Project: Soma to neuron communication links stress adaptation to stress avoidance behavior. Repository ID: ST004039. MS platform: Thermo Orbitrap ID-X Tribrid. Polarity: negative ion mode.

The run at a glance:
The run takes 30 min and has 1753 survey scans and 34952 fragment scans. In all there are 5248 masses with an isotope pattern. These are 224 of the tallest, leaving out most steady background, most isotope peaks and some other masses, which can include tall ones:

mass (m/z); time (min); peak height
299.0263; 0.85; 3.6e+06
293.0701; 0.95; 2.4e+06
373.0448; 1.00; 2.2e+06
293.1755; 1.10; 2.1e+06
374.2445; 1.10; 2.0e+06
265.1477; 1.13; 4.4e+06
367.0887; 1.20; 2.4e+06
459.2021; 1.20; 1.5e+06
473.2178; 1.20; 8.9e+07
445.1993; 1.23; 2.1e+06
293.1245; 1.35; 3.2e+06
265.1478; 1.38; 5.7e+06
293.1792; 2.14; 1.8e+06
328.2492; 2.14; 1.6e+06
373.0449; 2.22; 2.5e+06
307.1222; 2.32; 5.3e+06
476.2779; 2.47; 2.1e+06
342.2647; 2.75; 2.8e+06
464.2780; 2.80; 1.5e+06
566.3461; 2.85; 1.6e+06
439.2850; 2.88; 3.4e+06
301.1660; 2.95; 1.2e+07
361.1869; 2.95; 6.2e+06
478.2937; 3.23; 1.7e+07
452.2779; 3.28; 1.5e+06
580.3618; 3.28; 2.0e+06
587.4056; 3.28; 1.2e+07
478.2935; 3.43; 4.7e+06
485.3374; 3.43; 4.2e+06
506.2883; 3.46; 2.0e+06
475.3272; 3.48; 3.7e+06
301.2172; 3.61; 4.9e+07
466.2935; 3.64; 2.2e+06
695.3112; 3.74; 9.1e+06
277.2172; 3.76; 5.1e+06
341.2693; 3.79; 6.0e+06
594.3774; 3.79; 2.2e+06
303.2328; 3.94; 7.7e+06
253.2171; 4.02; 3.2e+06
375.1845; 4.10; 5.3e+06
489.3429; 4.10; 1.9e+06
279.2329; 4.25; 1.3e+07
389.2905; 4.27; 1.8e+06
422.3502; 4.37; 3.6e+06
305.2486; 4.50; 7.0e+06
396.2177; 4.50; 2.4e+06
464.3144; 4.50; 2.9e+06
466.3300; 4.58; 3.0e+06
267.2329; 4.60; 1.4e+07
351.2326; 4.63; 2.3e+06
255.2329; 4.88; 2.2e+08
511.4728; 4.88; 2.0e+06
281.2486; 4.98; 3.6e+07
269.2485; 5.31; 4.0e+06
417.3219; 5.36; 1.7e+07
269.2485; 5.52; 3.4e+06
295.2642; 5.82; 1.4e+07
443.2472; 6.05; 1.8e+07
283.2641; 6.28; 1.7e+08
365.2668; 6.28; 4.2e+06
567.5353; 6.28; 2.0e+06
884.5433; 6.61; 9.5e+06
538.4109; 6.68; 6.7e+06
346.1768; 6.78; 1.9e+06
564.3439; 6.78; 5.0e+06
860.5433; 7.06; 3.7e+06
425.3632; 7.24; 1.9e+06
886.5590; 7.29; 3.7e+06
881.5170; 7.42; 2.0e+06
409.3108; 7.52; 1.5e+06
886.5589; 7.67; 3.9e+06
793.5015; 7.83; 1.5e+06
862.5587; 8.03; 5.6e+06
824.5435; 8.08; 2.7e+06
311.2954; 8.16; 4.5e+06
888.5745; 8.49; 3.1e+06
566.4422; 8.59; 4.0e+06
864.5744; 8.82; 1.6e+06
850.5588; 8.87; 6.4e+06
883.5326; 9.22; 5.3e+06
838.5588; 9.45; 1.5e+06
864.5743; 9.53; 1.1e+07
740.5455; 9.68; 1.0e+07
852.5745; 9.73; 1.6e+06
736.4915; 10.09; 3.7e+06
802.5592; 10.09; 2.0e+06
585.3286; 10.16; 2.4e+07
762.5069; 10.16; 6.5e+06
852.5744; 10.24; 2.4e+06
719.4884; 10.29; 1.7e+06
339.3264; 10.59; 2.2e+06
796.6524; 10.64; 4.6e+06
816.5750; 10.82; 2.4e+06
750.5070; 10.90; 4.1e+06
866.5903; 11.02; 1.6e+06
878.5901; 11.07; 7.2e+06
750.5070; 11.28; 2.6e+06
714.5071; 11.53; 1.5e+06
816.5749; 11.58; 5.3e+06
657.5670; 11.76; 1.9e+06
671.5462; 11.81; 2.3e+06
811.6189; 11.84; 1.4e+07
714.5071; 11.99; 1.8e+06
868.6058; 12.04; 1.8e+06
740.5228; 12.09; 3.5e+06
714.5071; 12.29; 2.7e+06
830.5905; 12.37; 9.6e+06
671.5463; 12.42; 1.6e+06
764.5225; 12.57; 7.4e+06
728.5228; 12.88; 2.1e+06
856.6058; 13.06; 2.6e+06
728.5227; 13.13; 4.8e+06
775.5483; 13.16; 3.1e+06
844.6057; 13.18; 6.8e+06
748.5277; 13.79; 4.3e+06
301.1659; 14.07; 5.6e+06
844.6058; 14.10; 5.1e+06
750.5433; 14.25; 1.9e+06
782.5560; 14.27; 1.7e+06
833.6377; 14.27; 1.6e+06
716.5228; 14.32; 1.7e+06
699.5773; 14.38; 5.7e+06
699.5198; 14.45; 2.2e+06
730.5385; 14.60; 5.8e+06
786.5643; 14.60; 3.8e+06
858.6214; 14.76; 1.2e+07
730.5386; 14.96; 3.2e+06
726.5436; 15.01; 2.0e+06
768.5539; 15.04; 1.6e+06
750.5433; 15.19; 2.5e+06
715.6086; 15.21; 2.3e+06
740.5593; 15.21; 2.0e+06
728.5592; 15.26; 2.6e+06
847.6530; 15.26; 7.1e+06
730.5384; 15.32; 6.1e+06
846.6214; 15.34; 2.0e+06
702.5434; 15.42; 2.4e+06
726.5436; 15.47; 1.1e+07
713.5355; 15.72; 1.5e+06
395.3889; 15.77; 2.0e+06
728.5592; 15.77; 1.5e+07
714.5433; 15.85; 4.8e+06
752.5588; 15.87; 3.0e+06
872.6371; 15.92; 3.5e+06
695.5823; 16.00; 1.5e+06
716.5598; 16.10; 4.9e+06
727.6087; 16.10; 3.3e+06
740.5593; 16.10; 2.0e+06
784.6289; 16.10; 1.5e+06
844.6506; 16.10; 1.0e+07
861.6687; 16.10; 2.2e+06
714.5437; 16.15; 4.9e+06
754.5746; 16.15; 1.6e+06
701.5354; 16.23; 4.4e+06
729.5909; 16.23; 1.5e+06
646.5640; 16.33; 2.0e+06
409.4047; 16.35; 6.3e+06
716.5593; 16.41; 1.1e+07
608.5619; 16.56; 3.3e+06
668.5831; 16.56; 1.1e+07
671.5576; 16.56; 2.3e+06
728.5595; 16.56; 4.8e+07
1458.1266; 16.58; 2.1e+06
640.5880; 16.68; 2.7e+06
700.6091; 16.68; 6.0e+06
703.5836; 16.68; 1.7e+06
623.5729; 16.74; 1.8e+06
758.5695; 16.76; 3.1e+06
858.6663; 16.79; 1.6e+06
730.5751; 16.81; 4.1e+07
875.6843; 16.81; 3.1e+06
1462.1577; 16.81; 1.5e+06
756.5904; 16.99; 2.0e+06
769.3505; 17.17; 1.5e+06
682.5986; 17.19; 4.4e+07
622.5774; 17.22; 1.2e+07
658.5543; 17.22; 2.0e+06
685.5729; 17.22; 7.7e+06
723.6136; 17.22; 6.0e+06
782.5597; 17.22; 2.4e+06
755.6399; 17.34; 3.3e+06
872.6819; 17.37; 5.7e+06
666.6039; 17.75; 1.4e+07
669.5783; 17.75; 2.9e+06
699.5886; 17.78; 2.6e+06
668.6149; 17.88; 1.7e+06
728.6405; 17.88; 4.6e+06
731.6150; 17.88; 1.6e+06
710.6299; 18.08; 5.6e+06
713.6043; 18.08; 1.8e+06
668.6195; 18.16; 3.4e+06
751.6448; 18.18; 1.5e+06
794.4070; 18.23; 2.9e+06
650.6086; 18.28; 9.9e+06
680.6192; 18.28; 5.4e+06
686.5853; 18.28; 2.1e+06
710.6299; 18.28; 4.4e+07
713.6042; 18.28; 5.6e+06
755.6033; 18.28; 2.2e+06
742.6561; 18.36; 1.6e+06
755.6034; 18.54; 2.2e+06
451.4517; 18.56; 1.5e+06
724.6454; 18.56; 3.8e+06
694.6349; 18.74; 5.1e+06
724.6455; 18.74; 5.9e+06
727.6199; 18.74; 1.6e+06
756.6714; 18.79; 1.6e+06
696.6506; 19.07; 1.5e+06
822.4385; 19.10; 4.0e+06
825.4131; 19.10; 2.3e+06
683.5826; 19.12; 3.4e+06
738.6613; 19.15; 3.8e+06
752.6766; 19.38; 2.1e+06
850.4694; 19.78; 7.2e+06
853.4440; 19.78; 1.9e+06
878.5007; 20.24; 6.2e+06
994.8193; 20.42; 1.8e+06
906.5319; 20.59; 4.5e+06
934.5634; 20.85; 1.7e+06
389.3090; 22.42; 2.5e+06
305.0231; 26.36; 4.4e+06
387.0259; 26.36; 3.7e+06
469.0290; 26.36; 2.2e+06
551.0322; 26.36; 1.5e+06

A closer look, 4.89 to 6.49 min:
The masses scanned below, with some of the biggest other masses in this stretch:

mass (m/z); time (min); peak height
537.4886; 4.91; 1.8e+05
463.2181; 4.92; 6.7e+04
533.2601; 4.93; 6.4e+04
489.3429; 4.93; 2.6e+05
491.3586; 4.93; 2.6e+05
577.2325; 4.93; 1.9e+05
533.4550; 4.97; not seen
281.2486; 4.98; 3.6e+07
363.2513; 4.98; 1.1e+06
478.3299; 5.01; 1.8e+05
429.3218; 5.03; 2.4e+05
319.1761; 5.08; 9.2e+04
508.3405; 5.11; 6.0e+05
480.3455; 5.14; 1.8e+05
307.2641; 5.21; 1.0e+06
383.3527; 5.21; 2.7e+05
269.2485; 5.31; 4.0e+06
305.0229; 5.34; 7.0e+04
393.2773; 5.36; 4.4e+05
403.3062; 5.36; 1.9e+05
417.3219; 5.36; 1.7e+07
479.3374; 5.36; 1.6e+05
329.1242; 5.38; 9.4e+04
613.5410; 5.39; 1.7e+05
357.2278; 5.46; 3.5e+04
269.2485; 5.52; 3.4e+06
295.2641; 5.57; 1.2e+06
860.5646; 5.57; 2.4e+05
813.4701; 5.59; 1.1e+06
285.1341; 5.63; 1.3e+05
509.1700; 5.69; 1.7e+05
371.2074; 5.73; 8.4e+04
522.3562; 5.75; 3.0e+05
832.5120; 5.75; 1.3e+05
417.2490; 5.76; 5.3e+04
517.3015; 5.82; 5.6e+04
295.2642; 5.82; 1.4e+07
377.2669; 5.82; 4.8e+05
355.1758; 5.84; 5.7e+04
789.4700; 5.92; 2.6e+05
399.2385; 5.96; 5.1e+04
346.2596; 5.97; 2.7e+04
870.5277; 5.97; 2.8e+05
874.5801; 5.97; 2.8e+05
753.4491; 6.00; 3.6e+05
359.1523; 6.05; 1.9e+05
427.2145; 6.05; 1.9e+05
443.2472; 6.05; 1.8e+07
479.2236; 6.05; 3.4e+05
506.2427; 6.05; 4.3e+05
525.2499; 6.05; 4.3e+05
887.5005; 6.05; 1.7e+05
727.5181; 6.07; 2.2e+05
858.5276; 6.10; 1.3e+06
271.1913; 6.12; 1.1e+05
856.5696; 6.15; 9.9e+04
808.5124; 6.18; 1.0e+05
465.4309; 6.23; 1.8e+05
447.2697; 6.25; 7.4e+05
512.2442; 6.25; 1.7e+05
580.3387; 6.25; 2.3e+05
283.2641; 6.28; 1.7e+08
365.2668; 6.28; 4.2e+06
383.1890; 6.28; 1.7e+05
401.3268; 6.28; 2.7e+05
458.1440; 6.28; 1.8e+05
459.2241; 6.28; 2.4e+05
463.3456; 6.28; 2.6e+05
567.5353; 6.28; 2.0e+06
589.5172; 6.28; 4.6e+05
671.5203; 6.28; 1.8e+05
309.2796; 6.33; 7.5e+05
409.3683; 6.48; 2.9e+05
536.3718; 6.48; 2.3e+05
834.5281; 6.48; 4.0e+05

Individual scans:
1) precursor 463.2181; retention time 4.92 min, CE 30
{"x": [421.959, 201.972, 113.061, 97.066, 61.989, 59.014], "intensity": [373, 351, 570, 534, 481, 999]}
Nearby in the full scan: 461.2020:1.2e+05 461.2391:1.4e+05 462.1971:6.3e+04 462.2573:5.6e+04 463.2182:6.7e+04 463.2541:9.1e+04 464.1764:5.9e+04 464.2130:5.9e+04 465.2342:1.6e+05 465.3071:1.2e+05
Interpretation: Ion formula C21H35O11-; adduct and structure open. This ion alone may not settle the call.
Assigned peaks:
- 59.014: C2H3O2-
- 97.066: C6H9O-
- 113.061: C6H9O2-

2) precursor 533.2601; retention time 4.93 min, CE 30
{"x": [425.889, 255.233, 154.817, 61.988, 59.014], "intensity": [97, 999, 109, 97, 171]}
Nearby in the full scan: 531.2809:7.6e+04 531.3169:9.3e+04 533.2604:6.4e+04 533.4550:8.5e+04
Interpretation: Best ion formula, uncertain: C25H41O12-. This ion alone may not settle the call. The spectrum may be mixed.
Assigned peaks:
- 59.014: C2H3O2-
- 255.233: C16H31O2-

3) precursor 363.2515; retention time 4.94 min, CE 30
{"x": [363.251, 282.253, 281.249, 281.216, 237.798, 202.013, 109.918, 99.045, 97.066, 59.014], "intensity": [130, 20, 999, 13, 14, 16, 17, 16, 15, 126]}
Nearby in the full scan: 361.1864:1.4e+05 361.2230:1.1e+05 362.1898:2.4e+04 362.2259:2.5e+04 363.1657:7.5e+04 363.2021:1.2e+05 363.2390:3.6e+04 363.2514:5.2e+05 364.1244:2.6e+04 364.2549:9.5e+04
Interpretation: Ion formula C20H36NaO4-; adduct and structure open. This ion alone may not settle the call.
Assigned peaks:
- 59.014: C2H3O2-
- 281.249: C18H33O2- loss of C2H3NaO2
- 363.251: C20H36NaO4- precursor

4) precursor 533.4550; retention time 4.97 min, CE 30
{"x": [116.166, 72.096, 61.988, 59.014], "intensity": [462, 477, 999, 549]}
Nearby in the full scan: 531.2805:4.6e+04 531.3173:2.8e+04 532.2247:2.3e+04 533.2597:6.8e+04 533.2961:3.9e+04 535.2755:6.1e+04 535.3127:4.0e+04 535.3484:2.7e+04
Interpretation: Ion formula C32H62NaO4-; adduct and structure open. This ion alone may not settle the call. Much of the strong signal is not assigned to this ion.

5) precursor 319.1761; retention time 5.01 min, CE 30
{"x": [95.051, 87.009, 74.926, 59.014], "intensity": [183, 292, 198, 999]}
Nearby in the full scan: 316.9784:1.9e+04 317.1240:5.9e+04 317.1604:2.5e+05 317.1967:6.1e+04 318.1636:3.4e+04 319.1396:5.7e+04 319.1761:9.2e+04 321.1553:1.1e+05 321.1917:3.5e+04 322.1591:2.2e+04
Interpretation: Ion formula C15H27O7-; adduct and structure open.
Assigned peaks:
- 59.014: C2H3O2-
- 87.009: C3H3O3-

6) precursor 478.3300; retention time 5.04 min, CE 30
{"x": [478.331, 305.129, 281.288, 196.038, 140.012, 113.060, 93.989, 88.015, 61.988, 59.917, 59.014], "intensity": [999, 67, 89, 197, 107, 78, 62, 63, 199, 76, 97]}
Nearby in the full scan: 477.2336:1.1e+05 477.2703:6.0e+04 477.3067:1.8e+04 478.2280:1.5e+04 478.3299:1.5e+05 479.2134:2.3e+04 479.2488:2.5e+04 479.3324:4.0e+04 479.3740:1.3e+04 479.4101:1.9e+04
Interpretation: Ion formula C24H49NO6P-; adduct and structure open. Likely class: Glycerophospholipids.
Assigned peaks:
- 59.014: C2H3O2-
- 113.060: C6H9O2-
- 140.012: C2H7NO4P-
- 196.038: C5H11NO5P-
- 478.331: C24H49NO6P- precursor

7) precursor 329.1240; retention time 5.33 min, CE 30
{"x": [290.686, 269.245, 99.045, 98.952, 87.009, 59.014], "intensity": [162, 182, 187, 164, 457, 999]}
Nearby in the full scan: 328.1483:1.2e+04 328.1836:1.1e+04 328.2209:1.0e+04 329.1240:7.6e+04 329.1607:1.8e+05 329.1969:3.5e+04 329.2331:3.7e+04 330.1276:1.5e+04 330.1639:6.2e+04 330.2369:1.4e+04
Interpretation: Ion formula C15H21O8-; adduct and structure open.
Assigned peaks:
- 59.014: C2H3O2-
- 87.009: C3H3O3-
- 99.045: C5H7O2-

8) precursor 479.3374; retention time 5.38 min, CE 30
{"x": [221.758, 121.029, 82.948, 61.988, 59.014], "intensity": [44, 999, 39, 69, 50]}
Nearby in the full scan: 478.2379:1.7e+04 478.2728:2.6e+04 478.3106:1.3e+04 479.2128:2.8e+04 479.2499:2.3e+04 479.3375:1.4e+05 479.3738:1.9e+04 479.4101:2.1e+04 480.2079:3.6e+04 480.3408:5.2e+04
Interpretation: Ion formula C28H47O6-; adduct and structure open.
Assigned peaks:
- 59.014: C2H3O2-
- 121.029: C7H5O2-

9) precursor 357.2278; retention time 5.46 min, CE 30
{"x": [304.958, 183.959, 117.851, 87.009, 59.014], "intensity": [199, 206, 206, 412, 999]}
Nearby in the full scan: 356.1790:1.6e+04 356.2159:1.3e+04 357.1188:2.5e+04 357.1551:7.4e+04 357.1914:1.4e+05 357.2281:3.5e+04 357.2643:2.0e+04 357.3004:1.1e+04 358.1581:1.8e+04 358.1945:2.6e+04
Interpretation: Ion formula C19H33O6-; adduct and structure open.
Assigned peaks:
- 59.014: C2H3O2-
- 87.009: C3H3O3-

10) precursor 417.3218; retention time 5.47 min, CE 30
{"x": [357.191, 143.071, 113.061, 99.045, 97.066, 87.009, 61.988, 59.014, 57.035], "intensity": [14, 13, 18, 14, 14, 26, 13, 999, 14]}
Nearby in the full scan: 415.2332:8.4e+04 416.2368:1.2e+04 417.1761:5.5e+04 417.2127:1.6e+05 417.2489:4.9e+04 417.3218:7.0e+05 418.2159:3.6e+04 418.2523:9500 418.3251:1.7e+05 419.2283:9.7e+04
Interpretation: Ion formula C23H45O6-; adduct and structure open.
Assigned peaks:
- 59.014: C2H3O2-

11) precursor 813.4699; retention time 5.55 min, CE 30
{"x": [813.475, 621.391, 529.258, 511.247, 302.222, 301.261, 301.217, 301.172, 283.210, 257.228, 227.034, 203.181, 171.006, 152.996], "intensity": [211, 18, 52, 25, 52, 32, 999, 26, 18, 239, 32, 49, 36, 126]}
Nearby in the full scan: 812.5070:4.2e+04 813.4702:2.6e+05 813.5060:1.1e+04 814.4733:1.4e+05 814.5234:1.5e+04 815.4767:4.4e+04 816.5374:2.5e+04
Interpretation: Level 3: PG 20:5_20:5 | C46H71O10P | [M-H]-.
Assigned peaks:
- 152.996: C3H6O5P-
- 203.181: C15H23-
- 257.228: C19H29-
- 301.217: C20H29O2-
- 529.258: C26H42O9P-
- 813.475: C46H70O10P- precursor

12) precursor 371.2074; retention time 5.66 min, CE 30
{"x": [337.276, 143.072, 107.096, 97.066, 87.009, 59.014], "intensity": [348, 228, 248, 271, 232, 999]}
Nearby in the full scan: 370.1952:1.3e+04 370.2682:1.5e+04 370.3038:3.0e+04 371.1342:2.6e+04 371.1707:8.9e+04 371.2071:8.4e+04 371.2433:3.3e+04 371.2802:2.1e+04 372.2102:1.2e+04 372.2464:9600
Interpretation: Ion formula C19H31O7-; adduct and structure open.
Assigned peaks:
- 59.014: C2H3O2-
- 87.009: C3H3O3-
- 97.066: C6H9O-
- 143.072: C7H11O3-

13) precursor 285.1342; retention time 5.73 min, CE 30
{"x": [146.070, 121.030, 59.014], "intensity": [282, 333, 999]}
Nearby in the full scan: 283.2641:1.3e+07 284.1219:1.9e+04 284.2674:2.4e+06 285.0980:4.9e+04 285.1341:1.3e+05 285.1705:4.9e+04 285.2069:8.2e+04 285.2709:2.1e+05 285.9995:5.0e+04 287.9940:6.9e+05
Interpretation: Best ion formula, uncertain: C14H21O6-. The spectrum may be mixed.
Assigned peaks:
- 59.014: C2H3O2-
- 121.030: C7H5O2-

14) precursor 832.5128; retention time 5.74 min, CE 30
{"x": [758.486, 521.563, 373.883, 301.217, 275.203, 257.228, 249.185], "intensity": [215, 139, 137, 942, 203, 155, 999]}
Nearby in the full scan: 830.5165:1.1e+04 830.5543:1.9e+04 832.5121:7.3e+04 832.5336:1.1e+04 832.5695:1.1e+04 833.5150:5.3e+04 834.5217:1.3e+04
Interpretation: Likely formula C44H72NO8P ([M+CH3COO]-, ion C46H75NO10P-). Likely class: Glycerophospholipids.
Assigned peaks:
- 249.185: C16H25O2-
- 257.228: C19H29-
- 301.217: C20H29O2-

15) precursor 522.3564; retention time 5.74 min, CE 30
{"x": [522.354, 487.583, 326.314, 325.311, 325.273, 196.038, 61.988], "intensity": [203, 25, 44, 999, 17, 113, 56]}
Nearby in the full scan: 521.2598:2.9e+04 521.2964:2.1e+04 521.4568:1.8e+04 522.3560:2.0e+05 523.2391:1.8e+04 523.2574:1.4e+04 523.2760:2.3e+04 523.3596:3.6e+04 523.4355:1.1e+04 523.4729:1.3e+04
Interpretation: Fragments are those of a lysophosphatidylethanolamine. Mass fits LPE 21:0, C26H54NO7P, as [M-H]-.
Assigned peaks:
- 196.038: C5H11NO5P-
- 325.311: C21H41O2-
- 522.354: C26H53NO7P- precursor

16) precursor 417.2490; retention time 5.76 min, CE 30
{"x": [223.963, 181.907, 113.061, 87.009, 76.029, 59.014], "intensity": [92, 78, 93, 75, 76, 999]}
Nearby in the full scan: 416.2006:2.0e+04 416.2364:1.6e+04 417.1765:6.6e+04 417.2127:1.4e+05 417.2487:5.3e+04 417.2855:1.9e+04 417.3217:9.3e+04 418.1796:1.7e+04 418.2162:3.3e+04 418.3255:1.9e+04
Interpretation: Ion formula C21H37O8-; adduct and structure open.
Assigned peaks:
- 59.014: C2H3O2-
- 87.009: C3H3O3-
- 113.061: C6H9O2-

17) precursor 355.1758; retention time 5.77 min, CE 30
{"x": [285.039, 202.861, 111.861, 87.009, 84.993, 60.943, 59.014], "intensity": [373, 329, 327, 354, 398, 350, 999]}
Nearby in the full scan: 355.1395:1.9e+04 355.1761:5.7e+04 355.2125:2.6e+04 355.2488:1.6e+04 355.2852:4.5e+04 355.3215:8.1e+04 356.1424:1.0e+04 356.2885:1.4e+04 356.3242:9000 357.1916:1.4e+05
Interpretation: Ion formula C18H27O7-; adduct and structure open. This ion alone may not settle the call.
Assigned peaks:
- 59.014: C2H3O2-
- 84.993: C3HO3-
- 87.009: C3H3O3-

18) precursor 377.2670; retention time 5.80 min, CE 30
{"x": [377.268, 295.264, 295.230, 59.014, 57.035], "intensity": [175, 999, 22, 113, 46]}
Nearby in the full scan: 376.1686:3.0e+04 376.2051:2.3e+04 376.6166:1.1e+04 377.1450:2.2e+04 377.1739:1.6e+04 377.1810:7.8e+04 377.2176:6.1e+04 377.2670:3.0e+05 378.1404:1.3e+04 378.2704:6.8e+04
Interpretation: Ion formula C21H38NaO4-; adduct and structure open. This ion alone may not settle the call.
Assigned peaks:
- 57.035: C3H5O-
- 59.014: C2H3O2-
- 295.264: C19H35O2- loss of C2H3NaO2
- 377.268: C21H38NaO4- precursor

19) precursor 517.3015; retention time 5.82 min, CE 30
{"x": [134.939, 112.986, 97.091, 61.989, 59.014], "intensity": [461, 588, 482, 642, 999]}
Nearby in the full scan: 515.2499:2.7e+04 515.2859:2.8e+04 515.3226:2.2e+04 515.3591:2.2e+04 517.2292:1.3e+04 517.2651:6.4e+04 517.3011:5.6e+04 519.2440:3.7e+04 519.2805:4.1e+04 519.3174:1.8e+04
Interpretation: Best ion formula, uncertain: C26H45O10-. This ion alone may not settle the call. Much of the strong signal is not assigned to this ion. The spectrum may be mixed.

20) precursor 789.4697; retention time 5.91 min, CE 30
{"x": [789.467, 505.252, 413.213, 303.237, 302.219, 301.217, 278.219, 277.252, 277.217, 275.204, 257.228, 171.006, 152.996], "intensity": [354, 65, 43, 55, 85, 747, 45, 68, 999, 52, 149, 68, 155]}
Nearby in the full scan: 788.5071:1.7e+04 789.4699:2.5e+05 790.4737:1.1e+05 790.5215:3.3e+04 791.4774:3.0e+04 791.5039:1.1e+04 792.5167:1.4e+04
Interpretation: The fragments point to phosphatidylglycerol (or its isomer BMP): PG 18:3_20:5, C44H71O10P, [M-H]-.
Assigned peaks:
- 152.996: C3H6O5P-
- 171.006: C3H8O6P-
- 257.228: C19H29-
- 277.217: C18H29O2-
- 301.217: C20H29O2-
- 413.213: C28H29O3-
- 789.467: C44H70O10P- precursor

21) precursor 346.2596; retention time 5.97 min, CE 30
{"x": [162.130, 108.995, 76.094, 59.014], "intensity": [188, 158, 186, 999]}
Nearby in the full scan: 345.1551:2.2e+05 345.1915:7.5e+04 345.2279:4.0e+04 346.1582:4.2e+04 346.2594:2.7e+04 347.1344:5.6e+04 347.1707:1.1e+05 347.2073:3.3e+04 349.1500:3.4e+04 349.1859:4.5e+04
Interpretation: Ion formula C18H36NO5-; adduct and structure open.
Assigned peaks:
- 59.014: C2H3O2-

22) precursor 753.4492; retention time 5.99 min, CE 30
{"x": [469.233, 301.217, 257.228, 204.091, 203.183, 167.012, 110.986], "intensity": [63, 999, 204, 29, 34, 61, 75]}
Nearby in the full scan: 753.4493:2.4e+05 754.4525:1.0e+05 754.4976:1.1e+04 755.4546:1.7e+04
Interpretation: Lipid *OCC(COP(=O)(O)OC)O* with * = 2 chains, 40:10 in total (C44H67O8P, [M-H]-), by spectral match.
Assigned peaks:
- 167.012: C4H8O5P-
- 257.228: C19H29-
- 301.217: C20H29O2-

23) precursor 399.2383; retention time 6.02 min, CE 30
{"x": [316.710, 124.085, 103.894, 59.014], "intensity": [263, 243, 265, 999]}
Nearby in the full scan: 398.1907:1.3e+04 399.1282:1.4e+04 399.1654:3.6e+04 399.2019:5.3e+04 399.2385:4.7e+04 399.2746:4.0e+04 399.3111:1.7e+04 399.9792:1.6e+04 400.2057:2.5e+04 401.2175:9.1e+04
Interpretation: Ion formula C21H35O7-; adduct and structure open.
Assigned peaks:
- 59.014: C2H3O2-

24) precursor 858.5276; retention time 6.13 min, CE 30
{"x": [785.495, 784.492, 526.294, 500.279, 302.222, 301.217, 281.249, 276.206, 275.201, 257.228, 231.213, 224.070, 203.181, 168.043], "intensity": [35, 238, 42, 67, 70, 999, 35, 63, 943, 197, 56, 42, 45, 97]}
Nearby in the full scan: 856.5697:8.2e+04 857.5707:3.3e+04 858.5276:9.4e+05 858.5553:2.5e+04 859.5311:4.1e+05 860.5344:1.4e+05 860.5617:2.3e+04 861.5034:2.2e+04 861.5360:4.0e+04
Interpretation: Fragments are those of a phosphatidylcholine. Mass fits PC 18:4_20:5, C46H74NO8P, as [M+CH3COO]-.
Assigned peaks:
- 168.043: C4H11NO4P-
- 203.181: C15H23-
- 231.213: C17H27-
- 257.228: C19H29-
- 275.201: C18H27O2-
- 301.217: C20H29O2-
- 500.279: C25H43NO7P-
- 526.294: C27H45NO7P-
- 784.492: C45H71NO8P- loss of C3H6O2

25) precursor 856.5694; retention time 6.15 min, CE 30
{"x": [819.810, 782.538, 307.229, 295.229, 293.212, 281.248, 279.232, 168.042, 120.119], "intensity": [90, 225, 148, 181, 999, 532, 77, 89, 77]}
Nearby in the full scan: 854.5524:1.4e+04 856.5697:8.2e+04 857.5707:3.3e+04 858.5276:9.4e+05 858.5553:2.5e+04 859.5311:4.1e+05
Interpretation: Lipid PC 36:4;O (C44H80NO9P, [M+CH3COO]-); chains and positions are not fixed.
Assigned peaks:
- 168.042: C4H11NO4P-
- 281.248: C18H33O2-
- 293.212: C18H29O3-
- 295.229: C18H31O3-

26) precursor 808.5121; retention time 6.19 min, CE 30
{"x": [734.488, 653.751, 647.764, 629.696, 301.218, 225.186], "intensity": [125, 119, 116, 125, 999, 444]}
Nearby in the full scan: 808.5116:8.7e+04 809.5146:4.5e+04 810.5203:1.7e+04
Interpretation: Ion formula C44H75NO10P-; adduct and structure open. Likely class: Glycerophospholipids.
Assigned peaks:
- 225.186: C14H25O2-
- 301.218: C20H29O2-
- 734.488: C42H71O8P-•

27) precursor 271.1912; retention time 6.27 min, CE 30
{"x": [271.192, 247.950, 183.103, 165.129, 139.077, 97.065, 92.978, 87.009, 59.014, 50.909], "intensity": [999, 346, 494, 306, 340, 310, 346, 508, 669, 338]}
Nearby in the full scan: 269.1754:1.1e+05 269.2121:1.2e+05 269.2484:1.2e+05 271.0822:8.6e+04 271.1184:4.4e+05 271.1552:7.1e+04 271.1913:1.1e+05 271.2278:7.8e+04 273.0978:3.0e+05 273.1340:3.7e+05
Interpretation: Ion formula C15H27O4-; adduct and structure open.
Assigned peaks:
- 59.014: C2H3O2-
- 87.009: C3H3O3-
- 97.065: C6H9O-
- 165.129: C11H17O-
- 183.103: C10H15O3- loss of C5H12O
- 271.192: C15H27O4- precursor

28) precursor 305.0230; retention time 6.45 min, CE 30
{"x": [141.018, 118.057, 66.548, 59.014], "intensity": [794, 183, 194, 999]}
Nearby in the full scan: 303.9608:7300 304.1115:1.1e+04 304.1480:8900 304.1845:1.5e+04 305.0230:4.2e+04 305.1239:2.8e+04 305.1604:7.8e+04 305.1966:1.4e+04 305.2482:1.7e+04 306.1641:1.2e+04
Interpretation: Reads as salt cluster ion (C8H12O8Na3-). This scan alone may not settle the call. The spectrum may be mixed.

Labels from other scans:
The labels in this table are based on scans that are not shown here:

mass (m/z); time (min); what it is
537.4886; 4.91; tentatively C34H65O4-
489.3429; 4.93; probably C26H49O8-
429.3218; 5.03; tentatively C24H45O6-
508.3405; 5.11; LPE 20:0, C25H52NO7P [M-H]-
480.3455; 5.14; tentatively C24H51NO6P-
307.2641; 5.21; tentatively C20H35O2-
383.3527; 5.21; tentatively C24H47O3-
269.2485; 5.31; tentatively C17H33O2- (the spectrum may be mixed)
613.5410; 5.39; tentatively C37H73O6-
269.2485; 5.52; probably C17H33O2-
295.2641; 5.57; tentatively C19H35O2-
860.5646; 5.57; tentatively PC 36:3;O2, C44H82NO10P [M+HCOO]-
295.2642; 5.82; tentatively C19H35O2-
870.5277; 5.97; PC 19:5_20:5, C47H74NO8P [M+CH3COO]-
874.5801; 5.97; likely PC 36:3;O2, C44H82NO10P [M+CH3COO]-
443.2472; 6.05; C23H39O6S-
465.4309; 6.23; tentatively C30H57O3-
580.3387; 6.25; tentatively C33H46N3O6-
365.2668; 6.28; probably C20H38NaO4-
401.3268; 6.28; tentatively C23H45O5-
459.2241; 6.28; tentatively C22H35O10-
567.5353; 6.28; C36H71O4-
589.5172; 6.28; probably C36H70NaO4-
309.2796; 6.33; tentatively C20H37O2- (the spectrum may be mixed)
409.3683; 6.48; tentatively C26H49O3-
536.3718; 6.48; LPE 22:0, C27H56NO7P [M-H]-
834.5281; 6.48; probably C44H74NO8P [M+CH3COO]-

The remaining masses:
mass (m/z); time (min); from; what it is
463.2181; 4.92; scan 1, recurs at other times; probably C21H35O11- (perhaps background, or a peak's tail)
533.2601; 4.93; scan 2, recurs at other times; tentatively C25H41O12- (the spectrum may be mixed) (perhaps background, or a peak's tail)
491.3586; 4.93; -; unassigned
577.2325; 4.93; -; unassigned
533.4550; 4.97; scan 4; probably C32H62NaO4- (the spectrum may be mixed) (not in the survey scan, so doubtful)
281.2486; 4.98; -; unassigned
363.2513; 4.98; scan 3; probably C20H36NaO4-
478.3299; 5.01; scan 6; C24H49NO6P-
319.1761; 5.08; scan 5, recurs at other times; C15H27O7- (perhaps background, or a peak's tail)
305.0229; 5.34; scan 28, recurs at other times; probably a salt cluster ion (perhaps background, or a peak's tail)
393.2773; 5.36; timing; probably [M+Cl]- of the molecule that gives 417.3219 (C21H42O4)
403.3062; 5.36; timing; probably [M+HCOO]- of the molecule that gives 417.3219 (C21H42O4)
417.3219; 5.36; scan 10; C23H45O6-, which with 403.3062 and 393.2773 fits [M+CH3COO]- of C21H42O4
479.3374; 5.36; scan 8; C28H47O6-
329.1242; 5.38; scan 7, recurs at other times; C15H21O8- (perhaps background, or a peak's tail)
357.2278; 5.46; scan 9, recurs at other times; C19H33O6- (perhaps background, or a peak's tail)
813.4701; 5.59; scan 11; PG 20:5_20:5 or its isomer BMP, C46H71O10P [M-H]-
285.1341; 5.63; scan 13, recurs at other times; tentatively C14H21O6- (the spectrum may be mixed) (perhaps background, or a peak's tail)
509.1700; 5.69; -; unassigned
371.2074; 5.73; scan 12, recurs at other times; C19H31O7- (perhaps background, or a peak's tail)
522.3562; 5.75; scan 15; LPE 21:0, C26H54NO7P [M-H]-
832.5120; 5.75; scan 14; probably C44H72NO8P [M+CH3COO]-
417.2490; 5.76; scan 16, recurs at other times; C21H37O8- (perhaps background, or a peak's tail)
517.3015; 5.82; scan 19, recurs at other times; tentatively C26H45O10- (the spectrum may be mixed) (perhaps background, or a peak's tail)
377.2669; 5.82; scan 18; probably C21H38NaO4-
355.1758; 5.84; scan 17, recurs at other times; probably C18H27O7- (perhaps background, or a peak's tail)
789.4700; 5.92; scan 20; PG 18:3_20:5 or its isomer BMP, C44H71O10P [M-H]-
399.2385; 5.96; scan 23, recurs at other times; C21H35O7- (perhaps background, or a peak's tail)
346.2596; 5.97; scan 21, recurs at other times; C18H36NO5- (perhaps background, or a peak's tail)
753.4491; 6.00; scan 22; probably C44H67O8P [M-H]-
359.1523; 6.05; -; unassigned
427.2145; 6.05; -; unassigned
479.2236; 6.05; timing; probably [M+Cl]- of the molecule that gives 443.2472 (C23H40O6S)
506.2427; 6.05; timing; probably [M+NO3]- of the molecule that gives 443.2472 (C23H40O6S)
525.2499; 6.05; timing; probably [M-H+CH3COONa]- of the molecule that gives 443.2472 (C23H40O6S)
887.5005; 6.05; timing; probably [2M-H]- of the molecule that gives 443.2472 (C23H40O6S)
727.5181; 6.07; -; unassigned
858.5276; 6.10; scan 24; PC 18:4_20:5, C46H74NO8P [M+CH3COO]-
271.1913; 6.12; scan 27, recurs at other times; C15H27O4- (perhaps background, or a peak's tail)
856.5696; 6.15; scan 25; PC 36:4;O, C44H80NO9P [M+CH3COO]-
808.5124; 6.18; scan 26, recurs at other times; C44H75NO10P- (perhaps background, or a peak's tail)
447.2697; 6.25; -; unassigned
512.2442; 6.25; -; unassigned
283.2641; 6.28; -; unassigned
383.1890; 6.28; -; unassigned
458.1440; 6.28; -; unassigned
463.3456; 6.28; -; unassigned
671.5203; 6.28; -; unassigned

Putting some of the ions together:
- At 5.36 min, 3 masses probably come from one molecule, C21H42O4: 417.3219 [M+CH3COO]-, 403.3062 [M+HCOO]- and 393.2773 [M+Cl]-.
- At 6.05 min, 5 masses probably come from one molecule, C23H40O6S: 443.2472 [M-H]-, 479.2236 [M+Cl]-, 506.2427 [M+NO3]-, 525.2499 [M-H+CH3COONa]- and 887.5005 [2M-H]-.